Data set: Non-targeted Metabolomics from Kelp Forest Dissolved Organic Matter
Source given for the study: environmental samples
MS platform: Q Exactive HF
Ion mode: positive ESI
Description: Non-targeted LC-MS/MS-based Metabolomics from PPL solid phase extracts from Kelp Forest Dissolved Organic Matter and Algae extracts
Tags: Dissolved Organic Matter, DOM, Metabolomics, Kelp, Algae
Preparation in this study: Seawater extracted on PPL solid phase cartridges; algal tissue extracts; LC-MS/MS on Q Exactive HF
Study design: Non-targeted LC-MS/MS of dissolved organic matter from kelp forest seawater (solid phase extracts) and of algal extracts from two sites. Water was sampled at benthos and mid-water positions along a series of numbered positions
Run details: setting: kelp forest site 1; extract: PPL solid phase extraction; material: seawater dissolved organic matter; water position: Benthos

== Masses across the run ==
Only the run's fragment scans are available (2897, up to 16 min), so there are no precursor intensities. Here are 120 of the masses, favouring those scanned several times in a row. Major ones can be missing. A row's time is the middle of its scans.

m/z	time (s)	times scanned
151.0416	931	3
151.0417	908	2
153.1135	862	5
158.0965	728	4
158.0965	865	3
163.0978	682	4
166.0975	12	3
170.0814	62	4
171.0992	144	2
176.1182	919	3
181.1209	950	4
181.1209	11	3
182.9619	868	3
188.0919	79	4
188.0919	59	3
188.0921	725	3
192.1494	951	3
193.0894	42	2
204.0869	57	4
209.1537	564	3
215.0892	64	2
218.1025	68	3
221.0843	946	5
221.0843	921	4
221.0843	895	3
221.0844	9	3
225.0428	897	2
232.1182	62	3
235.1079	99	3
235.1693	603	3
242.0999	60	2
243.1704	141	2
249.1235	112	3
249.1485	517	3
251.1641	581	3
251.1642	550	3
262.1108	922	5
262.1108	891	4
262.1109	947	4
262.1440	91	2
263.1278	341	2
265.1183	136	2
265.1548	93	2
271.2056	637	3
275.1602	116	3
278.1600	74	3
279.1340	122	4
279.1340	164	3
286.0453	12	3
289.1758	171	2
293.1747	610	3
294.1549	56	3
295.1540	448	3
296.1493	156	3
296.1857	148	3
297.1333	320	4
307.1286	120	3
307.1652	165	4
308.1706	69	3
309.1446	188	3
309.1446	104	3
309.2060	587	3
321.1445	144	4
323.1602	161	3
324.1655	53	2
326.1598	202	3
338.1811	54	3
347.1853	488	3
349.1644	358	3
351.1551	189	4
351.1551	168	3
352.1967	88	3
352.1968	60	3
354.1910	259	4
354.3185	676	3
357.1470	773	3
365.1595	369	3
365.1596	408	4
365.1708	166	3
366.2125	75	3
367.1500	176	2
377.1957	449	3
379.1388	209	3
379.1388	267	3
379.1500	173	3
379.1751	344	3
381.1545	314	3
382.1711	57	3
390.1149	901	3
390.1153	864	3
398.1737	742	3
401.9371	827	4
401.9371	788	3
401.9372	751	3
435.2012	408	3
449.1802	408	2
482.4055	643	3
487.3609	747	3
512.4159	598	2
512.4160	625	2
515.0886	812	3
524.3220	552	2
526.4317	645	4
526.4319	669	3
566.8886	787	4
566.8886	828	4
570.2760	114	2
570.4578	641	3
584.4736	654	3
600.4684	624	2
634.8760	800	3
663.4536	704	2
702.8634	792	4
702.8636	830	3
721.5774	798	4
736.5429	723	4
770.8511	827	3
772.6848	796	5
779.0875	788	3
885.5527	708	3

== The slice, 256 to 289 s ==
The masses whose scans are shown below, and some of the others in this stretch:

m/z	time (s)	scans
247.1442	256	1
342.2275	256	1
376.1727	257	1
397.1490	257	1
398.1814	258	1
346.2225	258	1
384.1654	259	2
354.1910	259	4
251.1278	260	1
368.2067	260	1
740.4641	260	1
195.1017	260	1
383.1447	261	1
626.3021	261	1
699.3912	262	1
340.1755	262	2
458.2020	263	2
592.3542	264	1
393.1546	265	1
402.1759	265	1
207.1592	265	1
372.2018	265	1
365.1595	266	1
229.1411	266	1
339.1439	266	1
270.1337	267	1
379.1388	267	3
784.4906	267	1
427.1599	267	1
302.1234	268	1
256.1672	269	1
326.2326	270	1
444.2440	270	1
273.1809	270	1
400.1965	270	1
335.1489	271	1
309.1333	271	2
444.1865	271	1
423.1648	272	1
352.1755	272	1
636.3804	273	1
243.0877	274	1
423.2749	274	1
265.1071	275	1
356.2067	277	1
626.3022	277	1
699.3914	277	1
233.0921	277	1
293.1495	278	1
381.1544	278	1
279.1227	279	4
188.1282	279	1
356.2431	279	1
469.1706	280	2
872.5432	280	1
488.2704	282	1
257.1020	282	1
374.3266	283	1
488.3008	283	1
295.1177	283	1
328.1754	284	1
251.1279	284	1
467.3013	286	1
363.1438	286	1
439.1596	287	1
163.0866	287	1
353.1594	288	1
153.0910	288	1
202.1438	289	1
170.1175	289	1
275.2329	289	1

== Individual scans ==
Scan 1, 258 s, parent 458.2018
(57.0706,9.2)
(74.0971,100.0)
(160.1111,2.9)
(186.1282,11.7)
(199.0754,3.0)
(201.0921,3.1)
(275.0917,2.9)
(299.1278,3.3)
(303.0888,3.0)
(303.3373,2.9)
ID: Best ion formula, uncertain: C21H32NO10+. This ion alone may not settle the call.
Fragment ions:
  57.0706 C4H9+
  186.1282 C13H16N+

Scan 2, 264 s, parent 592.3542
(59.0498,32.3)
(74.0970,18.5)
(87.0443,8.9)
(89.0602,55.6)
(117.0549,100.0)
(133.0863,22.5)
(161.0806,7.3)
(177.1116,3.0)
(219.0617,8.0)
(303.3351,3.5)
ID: [M+NH4]+ of C25H50O14; best candidate, uncertain: COC(=O)COCCOCCOCCOCCOCCOCCOCCOCCOCCOCCOCCO. Likely class: Carboxylic acids and derivatives.
Fragment ions:
  59.0498 C3H7O+
  87.0443 C4H7O2+
  89.0602 C4H9O2+
  117.0549 C5H9O3+
  133.0863 C6H13O3+
  161.0806 C7H13O4+
Possible structures for C25H50O14 [M+NH4]+ (probability):
  0.65 COC(=O)COCCOCCOCCOCCOCCOCCOCCOCCOCCOCCOCCO
  0.06 O=C(O)CCOCCOCCOCCOCCOCCOCCOCCOCCOCCOCCOCCO
  0.29 something else

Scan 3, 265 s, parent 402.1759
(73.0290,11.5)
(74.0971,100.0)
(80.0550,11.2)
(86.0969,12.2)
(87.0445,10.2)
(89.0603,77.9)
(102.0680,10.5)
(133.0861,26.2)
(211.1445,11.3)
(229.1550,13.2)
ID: C18H28NO9+; most likely C18H27NO9 as [M+H]+. No structure assigned.
Fragment ions:
  73.0290 C3H5O2+
  74.0971 C4H12N+
  86.0969 C5H12N+
  87.0445 C4H7O2+
  89.0603 C4H9O2+
  133.0861 C6H13O3+
Possible structures for C18H27NO9 [M+H]+ (probability):
  0.20 C#CCOCCOCCOCCOCCOCCC(=O)ON1C(=O)CCC1=O
  0.80 something else

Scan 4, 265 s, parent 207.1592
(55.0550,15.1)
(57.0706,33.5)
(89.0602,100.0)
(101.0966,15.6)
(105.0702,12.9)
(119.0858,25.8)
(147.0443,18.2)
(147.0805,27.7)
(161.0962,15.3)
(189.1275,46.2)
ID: Tentatively Triethylene glycol monobutyl ether, CCCCOCCOCCOCCO or a related isomer (C10H22O4, [M+H]+).
Fragment ions:
  55.0550 C4H7+
  57.0706 C4H9+
  89.0602 C4H9O2+
  101.0966 C6H13O+
  105.0702 C8H9+
  119.0858 C9H11+
Possible structures for C10H22O4 [M+H]+ (probability):
  0.24 Triethylene glycol monobutyl ether, CCCCOCCOCCOCCO
  0.03 CCCOCCCOCCOCCO (in silico)
  0.73 something else

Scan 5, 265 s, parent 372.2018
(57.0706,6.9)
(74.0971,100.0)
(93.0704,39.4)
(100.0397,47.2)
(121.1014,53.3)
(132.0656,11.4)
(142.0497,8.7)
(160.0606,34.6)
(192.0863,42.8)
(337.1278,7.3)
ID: Best ion formula, uncertain: C18H30NO7+. This ion alone may not settle the call.
Fragment ions:
  57.0706 C4H9+
  74.0971 C4H12N+
  93.0704 C7H9+
  100.0397 C4H6NO2+
  121.1014 C9H13+
  132.0656 C5H10NO3+
  142.0497 C6H8NO3+
  160.0606 C6H10NO4+
  192.0863 C7H14NO5+

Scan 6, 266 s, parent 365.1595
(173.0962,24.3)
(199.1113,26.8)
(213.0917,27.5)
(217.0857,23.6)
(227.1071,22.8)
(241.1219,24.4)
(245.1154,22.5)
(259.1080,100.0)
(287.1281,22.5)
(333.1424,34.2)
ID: C19H25O7+; most likely C19H24O7 as [M+H]+. No structure assigned.
Fragment ions:
  173.0962 C12H13O+
  199.1113 C14H15O+
  213.0917 C14H13O2+
  217.0857 C13H13O3+
  227.1071 C15H15O2+
  241.1219 C16H17O2+
  287.1281 C17H19O4+

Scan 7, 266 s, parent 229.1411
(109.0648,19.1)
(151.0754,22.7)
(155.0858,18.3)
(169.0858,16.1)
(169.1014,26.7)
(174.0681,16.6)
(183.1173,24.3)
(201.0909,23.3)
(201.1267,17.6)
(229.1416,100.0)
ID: Comes out with scan 4, and together they fit one molecule, C10H22O4, as [M+H]+ there and [M+Na]+ here. That would make the ion C10H22NaO4+.

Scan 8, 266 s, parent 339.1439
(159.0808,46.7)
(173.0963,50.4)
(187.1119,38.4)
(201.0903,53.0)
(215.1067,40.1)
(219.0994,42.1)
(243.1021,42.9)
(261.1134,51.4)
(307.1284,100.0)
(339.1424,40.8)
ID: C17H23O7+; most likely C17H22O7 as [M+H]+. No structure assigned.
Fragment ions:
  159.0808 C11H11O+
  173.0963 C12H13O+
  187.1119 C13H15O+
  215.1067 C14H15O2+
  243.1021 C15H15O3+
  261.1134 C15H17O4+
  339.1424 precursor

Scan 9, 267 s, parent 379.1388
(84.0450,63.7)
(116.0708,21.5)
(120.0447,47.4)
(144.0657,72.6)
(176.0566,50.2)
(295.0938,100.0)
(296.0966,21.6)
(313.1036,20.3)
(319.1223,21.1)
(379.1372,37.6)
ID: Composition C19H23O8+; not identified further. A better scan would help confirm this.

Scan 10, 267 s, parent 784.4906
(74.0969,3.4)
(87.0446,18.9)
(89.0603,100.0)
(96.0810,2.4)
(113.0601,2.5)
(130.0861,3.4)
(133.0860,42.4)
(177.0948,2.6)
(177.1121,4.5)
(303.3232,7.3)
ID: [M+NH4]+ of C34H70O18, probably HO-PEG17-OH, OCCOCCOCCOCCOCCOCCOCCOCCOCCOCCOCCOCCOCCOCCOCCOCCOCCO. Likely class: Organooxygen compounds.
Fragment ions:
  87.0446 C4H7O2+
  89.0603 C4H9O2+ (piece *CCOCCO)
  133.0860 C6H13O3+ (piece *CCOCCOCCO)
  177.1121 C8H17O4+ (piece *CCOCCOCCOCCO)
Possible structures for C34H70O18 [M+NH4]+ (probability):
  0.86 HO-PEG17-OH, OCCOCCOCCOCCOCCOCCOCCOCCOCCOCCOCCOCCOCCOCCOCCOCCOCCO
  0.14 something else

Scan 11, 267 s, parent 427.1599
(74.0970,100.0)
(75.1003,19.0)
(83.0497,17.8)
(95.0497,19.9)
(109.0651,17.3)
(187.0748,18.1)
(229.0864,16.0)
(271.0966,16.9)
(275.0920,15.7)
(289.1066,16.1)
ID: Low-mass fragments fit 109.0651 C7H9O+, 95.0497 C6H7O+, 83.0497 C5H7O+, 74.0970 C4H12N+. No confident formula. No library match.

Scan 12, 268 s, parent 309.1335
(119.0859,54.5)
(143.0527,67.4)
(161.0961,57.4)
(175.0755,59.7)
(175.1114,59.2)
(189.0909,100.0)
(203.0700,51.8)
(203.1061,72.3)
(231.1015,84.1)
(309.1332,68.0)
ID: C16H21O6+; most likely C16H20O6 as [M+H]+. No structure assigned.
Fragment ions:
  119.0859 C9H11+
  161.0961 C11H13O+
  175.0755 C11H11O2+
  175.1114 C12H15O+
  189.0909 C12H13O2+
  203.0700 C12H11O3+
  203.1061 C13H15O2+
  231.1015 C14H15O3+
  309.1332 precursor

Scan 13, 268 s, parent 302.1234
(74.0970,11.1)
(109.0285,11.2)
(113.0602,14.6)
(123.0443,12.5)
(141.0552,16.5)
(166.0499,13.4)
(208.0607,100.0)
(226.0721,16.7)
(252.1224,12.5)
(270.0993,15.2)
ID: C13H20NO7+; most likely C13H19NO7 as [M+H]+. No structure assigned.
Fragment ions:
  74.0970 C4H12N+
  109.0285 C6H5O2+
  113.0602 C6H9O2+
  123.0443 C7H7O2+
  141.0552 C7H9O3+
  166.0499 C8H8NO3+
  208.0607 C10H10NO4+
  226.0721 C10H12NO5+

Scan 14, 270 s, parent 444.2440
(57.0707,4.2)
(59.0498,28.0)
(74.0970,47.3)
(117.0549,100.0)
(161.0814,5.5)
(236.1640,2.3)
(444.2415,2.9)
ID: Formula candidates: C18H38NO11+, score 0.64. Under C18H38NO11+: peaks explained: 161.0814 C7H13O4+, 117.0549 C5H9O3+, 59.0498 C3H7O+, 57.0707 C4H9+. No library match.

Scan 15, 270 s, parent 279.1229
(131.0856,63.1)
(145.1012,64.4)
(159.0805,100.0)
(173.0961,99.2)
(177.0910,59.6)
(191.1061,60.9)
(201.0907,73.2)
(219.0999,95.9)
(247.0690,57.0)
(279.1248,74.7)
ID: Composition C15H19O5+; not identified further.
Fragment ions:
  131.0856 C10H11+
  145.1012 C11H13+
  159.0805 C11H11O+
  173.0961 C12H13O+
  177.0910 C11H13O2+
  191.1061 C12H15O2+
  201.0907 C13H13O2+
  279.1248 precursor

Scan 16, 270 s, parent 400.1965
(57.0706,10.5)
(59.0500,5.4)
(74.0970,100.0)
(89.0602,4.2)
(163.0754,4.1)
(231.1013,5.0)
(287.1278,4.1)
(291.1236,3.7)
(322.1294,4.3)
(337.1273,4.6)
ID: Composition C19H30NO8+; not identified further. A better scan would help confirm this.
Fragment ions:
  57.0706 C4H9+
  59.0500 C3H7O+
  89.0602 C4H9O2+
  163.0754 C10H11O2+
  287.1278 C17H19O4+
  322.1294 C16H20NO6+

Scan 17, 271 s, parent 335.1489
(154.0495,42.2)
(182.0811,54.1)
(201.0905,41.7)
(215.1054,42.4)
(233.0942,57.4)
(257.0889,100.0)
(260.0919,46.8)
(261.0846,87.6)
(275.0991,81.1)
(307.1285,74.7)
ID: Composition C18H23O6+; not identified further.

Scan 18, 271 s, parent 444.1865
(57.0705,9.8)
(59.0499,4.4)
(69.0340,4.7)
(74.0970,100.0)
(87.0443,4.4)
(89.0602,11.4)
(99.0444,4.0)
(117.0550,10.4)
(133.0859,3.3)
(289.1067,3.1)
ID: Low-mass fragments fit 117.0550 C5H9O3+, 89.0602 C4H9O2+, 74.0970 C4H12N+. No confident formula. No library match.

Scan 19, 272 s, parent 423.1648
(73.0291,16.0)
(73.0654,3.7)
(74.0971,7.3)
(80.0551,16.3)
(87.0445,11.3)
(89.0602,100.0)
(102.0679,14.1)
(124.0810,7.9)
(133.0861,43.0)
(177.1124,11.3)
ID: Best ion formula, uncertain: C21H27O9+.
Fragment ions:
  73.0291 C3H5O2+
  87.0445 C4H7O2+
  89.0602 C4H9O2+
  133.0861 C6H13O3+
  177.1124 C8H17O4+

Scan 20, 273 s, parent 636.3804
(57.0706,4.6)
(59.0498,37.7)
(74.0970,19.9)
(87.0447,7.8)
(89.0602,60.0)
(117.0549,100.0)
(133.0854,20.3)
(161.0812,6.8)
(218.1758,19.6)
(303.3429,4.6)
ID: [M+NH4]+ of C27H54O15, probably COC(=O)COCCOCCOCCOCCOCCOCCOCCOCCOCCOCCOCCOCCO. Likely class: Carboxylic acids and derivatives.
Fragment ions:
  57.0706 C4H9+
  59.0498 C3H7O+
  87.0447 C4H7O2+
  89.0602 C4H9O2+ (piece *CCOCCO)
  117.0549 C5H9O3+
  133.0854 C6H13O3+ (piece *CCOCCOCCO)
  161.0812 C7H13O4+
  218.1758 C11H24NO3+
Possible structures for C27H54O15 [M+NH4]+ (probability):
  0.72 COC(=O)COCCOCCOCCOCCOCCOCCOCCOCCOCCOCCOCCOCCO
  0.06 O=C(O)CCOCCOCCOCCOCCOCCOCCOCCOCCOCCOCCOCCOCCO
  0.22 something else

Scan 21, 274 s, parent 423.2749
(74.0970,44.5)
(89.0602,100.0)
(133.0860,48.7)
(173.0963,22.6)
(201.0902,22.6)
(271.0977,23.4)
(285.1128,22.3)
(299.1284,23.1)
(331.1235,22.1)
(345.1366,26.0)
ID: Low-mass fragments fit 133.0860 C6H13O3+, 89.0602 C4H9O2+, 74.0970 C4H12N+. No confident formula. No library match.

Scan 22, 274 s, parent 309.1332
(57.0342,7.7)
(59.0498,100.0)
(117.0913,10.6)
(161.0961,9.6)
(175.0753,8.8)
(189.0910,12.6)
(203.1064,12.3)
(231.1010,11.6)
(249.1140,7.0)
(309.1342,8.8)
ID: C16H21O6+; most likely C16H20O6 as [M+H]+. No structure assigned.
Fragment ions:
  57.0342 C3H5O+
  59.0498 C3H7O+
  117.0913 C6H13O2+
  161.0961 C11H13O+
  175.0753 C11H11O2+
  189.0910 C12H13O2+
  203.1064 C13H15O2+
  309.1342 precursor

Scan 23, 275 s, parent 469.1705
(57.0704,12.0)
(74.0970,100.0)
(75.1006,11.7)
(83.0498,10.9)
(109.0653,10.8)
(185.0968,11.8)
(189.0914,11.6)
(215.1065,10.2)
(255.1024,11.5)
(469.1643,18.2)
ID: Low-mass fragments fit 109.0653 C7H9O+, 74.0970 C4H12N+, 57.0704 C4H9+. No confident formula. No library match.

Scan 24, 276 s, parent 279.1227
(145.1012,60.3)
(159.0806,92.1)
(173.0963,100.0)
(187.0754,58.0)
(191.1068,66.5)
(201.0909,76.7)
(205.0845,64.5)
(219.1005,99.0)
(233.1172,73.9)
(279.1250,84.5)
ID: Mass differences fit CH2O2 to 233.1172. Low-mass fragments fit 145.1012 C11H13+. No confident formula. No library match.

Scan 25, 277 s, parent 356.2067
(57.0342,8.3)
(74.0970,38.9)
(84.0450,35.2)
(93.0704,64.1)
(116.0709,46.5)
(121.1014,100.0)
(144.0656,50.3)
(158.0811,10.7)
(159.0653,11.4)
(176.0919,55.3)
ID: C18H30NO6+; most likely C18H29NO6 as [M+H]+. No structure assigned.
Fragment ions:
  57.0342 C3H5O+
  74.0970 C4H12N+
  84.0450 C4H6NO+
  93.0704 C7H9+
  116.0709 C5H10NO2+
  121.1014 C9H13+
  144.0656 C6H10NO3+
  158.0811 C7H12NO3+
  159.0653 C7H11O4+
  176.0919 C7H14NO4+

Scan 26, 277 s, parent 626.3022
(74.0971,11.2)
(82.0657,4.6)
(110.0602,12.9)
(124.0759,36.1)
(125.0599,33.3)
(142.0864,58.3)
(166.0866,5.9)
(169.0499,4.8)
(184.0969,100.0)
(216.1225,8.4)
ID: Low-mass fragments fit 166.0866 C9H12NO2+, 142.0864 C7H12NO2+, 125.0599 C7H9O2+, 124.0759 C7H10NO+, 110.0602 C6H8NO+. No confident formula. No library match.

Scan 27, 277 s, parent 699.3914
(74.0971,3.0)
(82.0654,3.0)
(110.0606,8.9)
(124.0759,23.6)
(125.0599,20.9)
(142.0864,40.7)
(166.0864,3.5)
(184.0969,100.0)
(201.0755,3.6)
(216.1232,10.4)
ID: Formula candidates: C41H52FN4O5+, score 0.58; C31H59N2O15+, score 0.21. The first would be C41H51FN4O5 as [M+H]+. Under C41H52FN4O5+: assigned ions: 216.1232 C10H18NO4+, 184.0969 C9H14NO3+, 142.0864 C7H12NO2+, 125.0599 C7H9O2+, 124.0759 C7H10NO+. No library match.

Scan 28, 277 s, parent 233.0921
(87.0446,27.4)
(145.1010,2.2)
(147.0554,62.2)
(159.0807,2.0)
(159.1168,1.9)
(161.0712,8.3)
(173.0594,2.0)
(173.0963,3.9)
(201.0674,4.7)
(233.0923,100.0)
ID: C12H13N2O3+; most likely C12H12N2O3 as [M+H]+. No structure assigned.
Fragment ions:
  87.0446 C4H7O2+
  147.0554 C8H7N2O+
  161.0712 C9H9N2O+
  233.0923 precursor
Possible structures for C12H12N2O3 [M+H]+ (probability):
  0.23 methyl 3-(4-oxoquinazolin-3-yl)propanoate, COC(=O)CCn1cnc2ccccc2c1=O
  0.77 something else

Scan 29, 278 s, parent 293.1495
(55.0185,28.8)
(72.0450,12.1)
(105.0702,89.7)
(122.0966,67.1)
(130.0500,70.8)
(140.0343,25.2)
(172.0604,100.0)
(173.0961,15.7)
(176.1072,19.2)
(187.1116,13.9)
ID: C15H21N2O4+; most likely C15H20N2O4 as [M+H]+. No structure assigned.
Fragment ions:
  55.0185 C3H3O+
  72.0450 C3H6NO+
  105.0702 C8H9+
  122.0966 C8H12N+
  130.0500 C5H8NO3+
  140.0343 C6H6NO3+
  172.0604 C7H10NO4+
  173.0961 C12H13O+
  176.1072 C11H14NO+
  187.1116 C13H15O+

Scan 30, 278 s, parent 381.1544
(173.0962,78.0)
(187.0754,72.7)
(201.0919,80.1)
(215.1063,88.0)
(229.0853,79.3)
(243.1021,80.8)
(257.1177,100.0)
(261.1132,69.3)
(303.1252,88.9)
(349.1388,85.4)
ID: C19H25O8+; most likely C19H24O8 as [M+H]+. No structure assigned.
Fragment ions:
  173.0962 C12H13O+
  187.0754 C12H11O2+
  201.0919 C13H13O2+
  215.1063 C14H15O2+
  243.1021 C15H15O3+
  257.1177 C16H17O3+
  261.1132 C15H17O4+

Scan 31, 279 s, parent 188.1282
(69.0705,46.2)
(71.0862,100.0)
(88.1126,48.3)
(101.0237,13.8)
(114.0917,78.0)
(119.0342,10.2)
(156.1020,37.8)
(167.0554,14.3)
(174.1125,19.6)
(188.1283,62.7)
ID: C9H18NO3+; most likely C9H17NO3 as [M+H]+. No structure assigned.
Fragment ions:
  69.0705 C5H9+
  71.0862 C5H11+
  88.1126 C5H14N+
  101.0237 C4H5O3+
  114.0917 C6H12NO+
  156.1020 C8H14NO2+
  174.1125 C8H16NO3+
  188.1283 precursor

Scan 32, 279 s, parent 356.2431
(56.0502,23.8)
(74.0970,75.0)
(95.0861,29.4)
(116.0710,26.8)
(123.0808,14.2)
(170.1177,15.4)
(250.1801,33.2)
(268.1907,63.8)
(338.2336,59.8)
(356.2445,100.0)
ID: C19H34NO5+; most likely C19H33NO5 as [M+H]+. No structure assigned.
Fragment ions:
  56.0502 C3H6N+
  74.0970 C4H12N+
  95.0861 C7H11+
  116.0710 C5H10NO2+
  123.0808 C8H11O+
  170.1177 C9H16NO2+
  250.1801 C15H24NO2+
  268.1907 C15H26NO3+
  338.2336 C19H32NO4+
  356.2445 precursor

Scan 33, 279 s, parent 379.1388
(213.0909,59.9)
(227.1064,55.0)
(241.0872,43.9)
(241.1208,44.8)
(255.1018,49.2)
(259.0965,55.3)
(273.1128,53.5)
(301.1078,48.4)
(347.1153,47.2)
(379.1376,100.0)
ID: C19H23O8+; most likely C19H22O8 as [M+H]+. No structure assigned.
Fragment ions:
  213.0909 C14H13O2+
  227.1064 C15H15O2+
  241.0872 C15H13O3+
  255.1018 C16H15O3+
  259.0965 C15H15O4+
  273.1128 C16H17O4+
  301.1078 C17H17O5+
  379.1376 precursor

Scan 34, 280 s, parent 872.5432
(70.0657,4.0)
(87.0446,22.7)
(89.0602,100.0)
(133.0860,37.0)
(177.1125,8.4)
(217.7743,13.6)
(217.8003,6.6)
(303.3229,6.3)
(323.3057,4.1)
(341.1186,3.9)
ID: [M+NH4]+ of C38H78O20, probably OCCOCCOCCOCCOCCOCCOCCOCCOCCOCCOCCOCCOCCOCCOCCOCCOCCOCCOCCO. Likely class: Organooxygen compounds.
Fragment ions:
  87.0446 C4H7O2+
  89.0602 C4H9O2+ (piece *CCOCCO)
  133.0860 C6H13O3+ (piece *CCOCCOCCO)
  177.1125 C8H17O4+ (piece *CCOCCOCCOCCO)
Possible structures for C38H78O20 [M+NH4]+ (probability):
  0.71 OCCOCCOCCOCCOCCOCCOCCOCCOCCOCCOCCOCCOCCOCCOCCOCCOCCOCCOCCO
  0.29 something else

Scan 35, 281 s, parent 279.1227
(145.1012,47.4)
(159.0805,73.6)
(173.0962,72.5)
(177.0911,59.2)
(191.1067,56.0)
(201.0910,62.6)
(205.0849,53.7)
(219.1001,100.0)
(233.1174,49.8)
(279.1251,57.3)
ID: Mass differences fit CH2O2 to 233.1174. Low-mass fragments fit 159.0805 C11H11O+, 145.1012 C11H13+. No confident formula. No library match.

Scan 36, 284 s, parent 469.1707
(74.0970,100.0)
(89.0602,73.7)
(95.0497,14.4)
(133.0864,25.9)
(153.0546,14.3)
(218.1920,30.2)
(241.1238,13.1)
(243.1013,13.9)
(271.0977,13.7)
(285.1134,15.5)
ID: Low-mass fragments fit 153.0546 C8H9O3+, 133.0864 C6H13O3+, 95.0497 C6H7O+, 89.0602 C4H9O2+, 74.0970 C4H12N+. No confident formula. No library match.

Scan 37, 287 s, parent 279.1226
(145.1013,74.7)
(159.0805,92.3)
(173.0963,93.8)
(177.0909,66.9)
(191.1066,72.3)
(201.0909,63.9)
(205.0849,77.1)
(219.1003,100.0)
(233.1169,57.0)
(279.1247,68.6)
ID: Composition C15H19O5+; not identified further.
Fragment ions:
  145.1013 C11H13+
  159.0805 C11H11O+
  173.0963 C12H13O+
  177.0909 C11H13O2+
  191.1066 C12H15O2+
  201.0909 C13H13O2+
  233.1169 C14H17O3+
  279.1247 precursor

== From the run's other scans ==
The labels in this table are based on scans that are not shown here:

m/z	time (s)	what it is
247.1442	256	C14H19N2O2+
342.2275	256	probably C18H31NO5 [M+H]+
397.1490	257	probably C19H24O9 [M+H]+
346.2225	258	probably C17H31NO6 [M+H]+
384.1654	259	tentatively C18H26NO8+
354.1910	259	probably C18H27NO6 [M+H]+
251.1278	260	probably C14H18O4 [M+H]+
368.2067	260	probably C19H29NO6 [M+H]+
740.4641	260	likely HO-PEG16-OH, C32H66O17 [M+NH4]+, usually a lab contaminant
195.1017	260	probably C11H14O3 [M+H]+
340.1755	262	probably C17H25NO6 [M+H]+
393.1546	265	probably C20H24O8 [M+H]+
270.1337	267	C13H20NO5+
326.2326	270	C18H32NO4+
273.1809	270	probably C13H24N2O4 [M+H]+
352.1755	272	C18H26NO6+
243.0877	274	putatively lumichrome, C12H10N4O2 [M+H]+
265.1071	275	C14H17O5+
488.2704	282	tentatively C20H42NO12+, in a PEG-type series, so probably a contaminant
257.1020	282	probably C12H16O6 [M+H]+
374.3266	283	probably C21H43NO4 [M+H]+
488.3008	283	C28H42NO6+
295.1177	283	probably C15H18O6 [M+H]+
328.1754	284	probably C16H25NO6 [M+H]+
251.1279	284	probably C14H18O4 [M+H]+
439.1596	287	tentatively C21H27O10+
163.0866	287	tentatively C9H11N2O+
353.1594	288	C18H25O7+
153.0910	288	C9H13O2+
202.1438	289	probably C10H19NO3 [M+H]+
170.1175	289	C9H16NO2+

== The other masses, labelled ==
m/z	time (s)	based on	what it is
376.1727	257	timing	probably [M+Na]+ of the molecule that gives 354.1910 (C18H27NO6)
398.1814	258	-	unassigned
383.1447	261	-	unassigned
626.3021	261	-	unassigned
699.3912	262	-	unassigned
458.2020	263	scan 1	tentatively C21H32NO10+
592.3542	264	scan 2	tentatively COC(=O)COCCOCCOCCOCCOCCOCCOCCOCCOCCOCCOCCO, C25H50O14 [M+NH4]+, usually a lab contaminant
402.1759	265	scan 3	probably C18H27NO9 [M+H]+
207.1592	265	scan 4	tentatively Triethylene glycol monobutyl ether or an isomer, C10H22O4 [M+H]+, usually a lab contaminant
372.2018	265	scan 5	tentatively C18H30NO7+
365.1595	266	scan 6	probably C19H24O7 [M+H]+
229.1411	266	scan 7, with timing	probably [M+Na]+ of the molecule that gives 207.1592 (tentatively Triethylene glycol monobutyl ether or an isomer), usually a lab contaminant
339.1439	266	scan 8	probably C17H22O7 [M+H]+
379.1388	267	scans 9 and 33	probably C19H22O8 [M+H]+
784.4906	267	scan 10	likely HO-PEG17-OH, C34H70O18 [M+NH4]+, usually a lab contaminant
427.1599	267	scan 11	unassigned
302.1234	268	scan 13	probably C13H19NO7 [M+H]+
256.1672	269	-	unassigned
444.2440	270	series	probably an ethoxylated polymer, in a series 44.026 Da apart in neutral mass
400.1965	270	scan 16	probably C19H30NO8+
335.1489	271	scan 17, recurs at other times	probably C18H23O6+ (perhaps background, or a peak's tail)
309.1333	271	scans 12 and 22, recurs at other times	probably C16H20O6 [M+H]+ (perhaps background, or a peak's tail)
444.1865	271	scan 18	unassigned
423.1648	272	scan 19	tentatively C21H27O9+
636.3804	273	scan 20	likely COC(=O)COCCOCCOCCOCCOCCOCCOCCOCCOCCOCCOCCOCCO, C27H54O15 [M+NH4]+, usually a lab contaminant
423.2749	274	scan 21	unassigned
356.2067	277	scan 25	probably C18H29NO6 [M+H]+
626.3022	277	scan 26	unassigned
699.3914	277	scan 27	unassigned
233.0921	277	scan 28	probably C12H12N2O3 [M+H]+
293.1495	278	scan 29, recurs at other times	probably C15H20N2O4 [M+H]+ (perhaps background, or a peak's tail)
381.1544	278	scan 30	probably C19H24O8 [M+H]+
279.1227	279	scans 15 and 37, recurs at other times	C15H19O5+ (perhaps background, or a peak's tail)
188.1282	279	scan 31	probably C9H17NO3 [M+H]+
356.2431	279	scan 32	probably C19H33NO5 [M+H]+
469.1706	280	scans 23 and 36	unassigned
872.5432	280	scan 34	likely OCCOCCOCCOCCOCCOCCOCCOCCOCCOCCOCCOCCOCCOCCOCCOCCOCCOCCOCCO, C38H78O20 [M+NH4]+, usually a lab contaminant
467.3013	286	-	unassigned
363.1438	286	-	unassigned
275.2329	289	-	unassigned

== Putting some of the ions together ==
- At 259 s, 2 masses probably come from one molecule, C18H27NO6: 354.1910 [M+H]+ and 376.1727 [M+Na]+.
- At 265 s, 2 masses probably come from one molecule, tentatively Triethylene glycol monobutyl ether or an isomer (C10H22O4), usually a lab contaminant: 207.1592 [M+H]+ and 229.1411 [M+Na]+.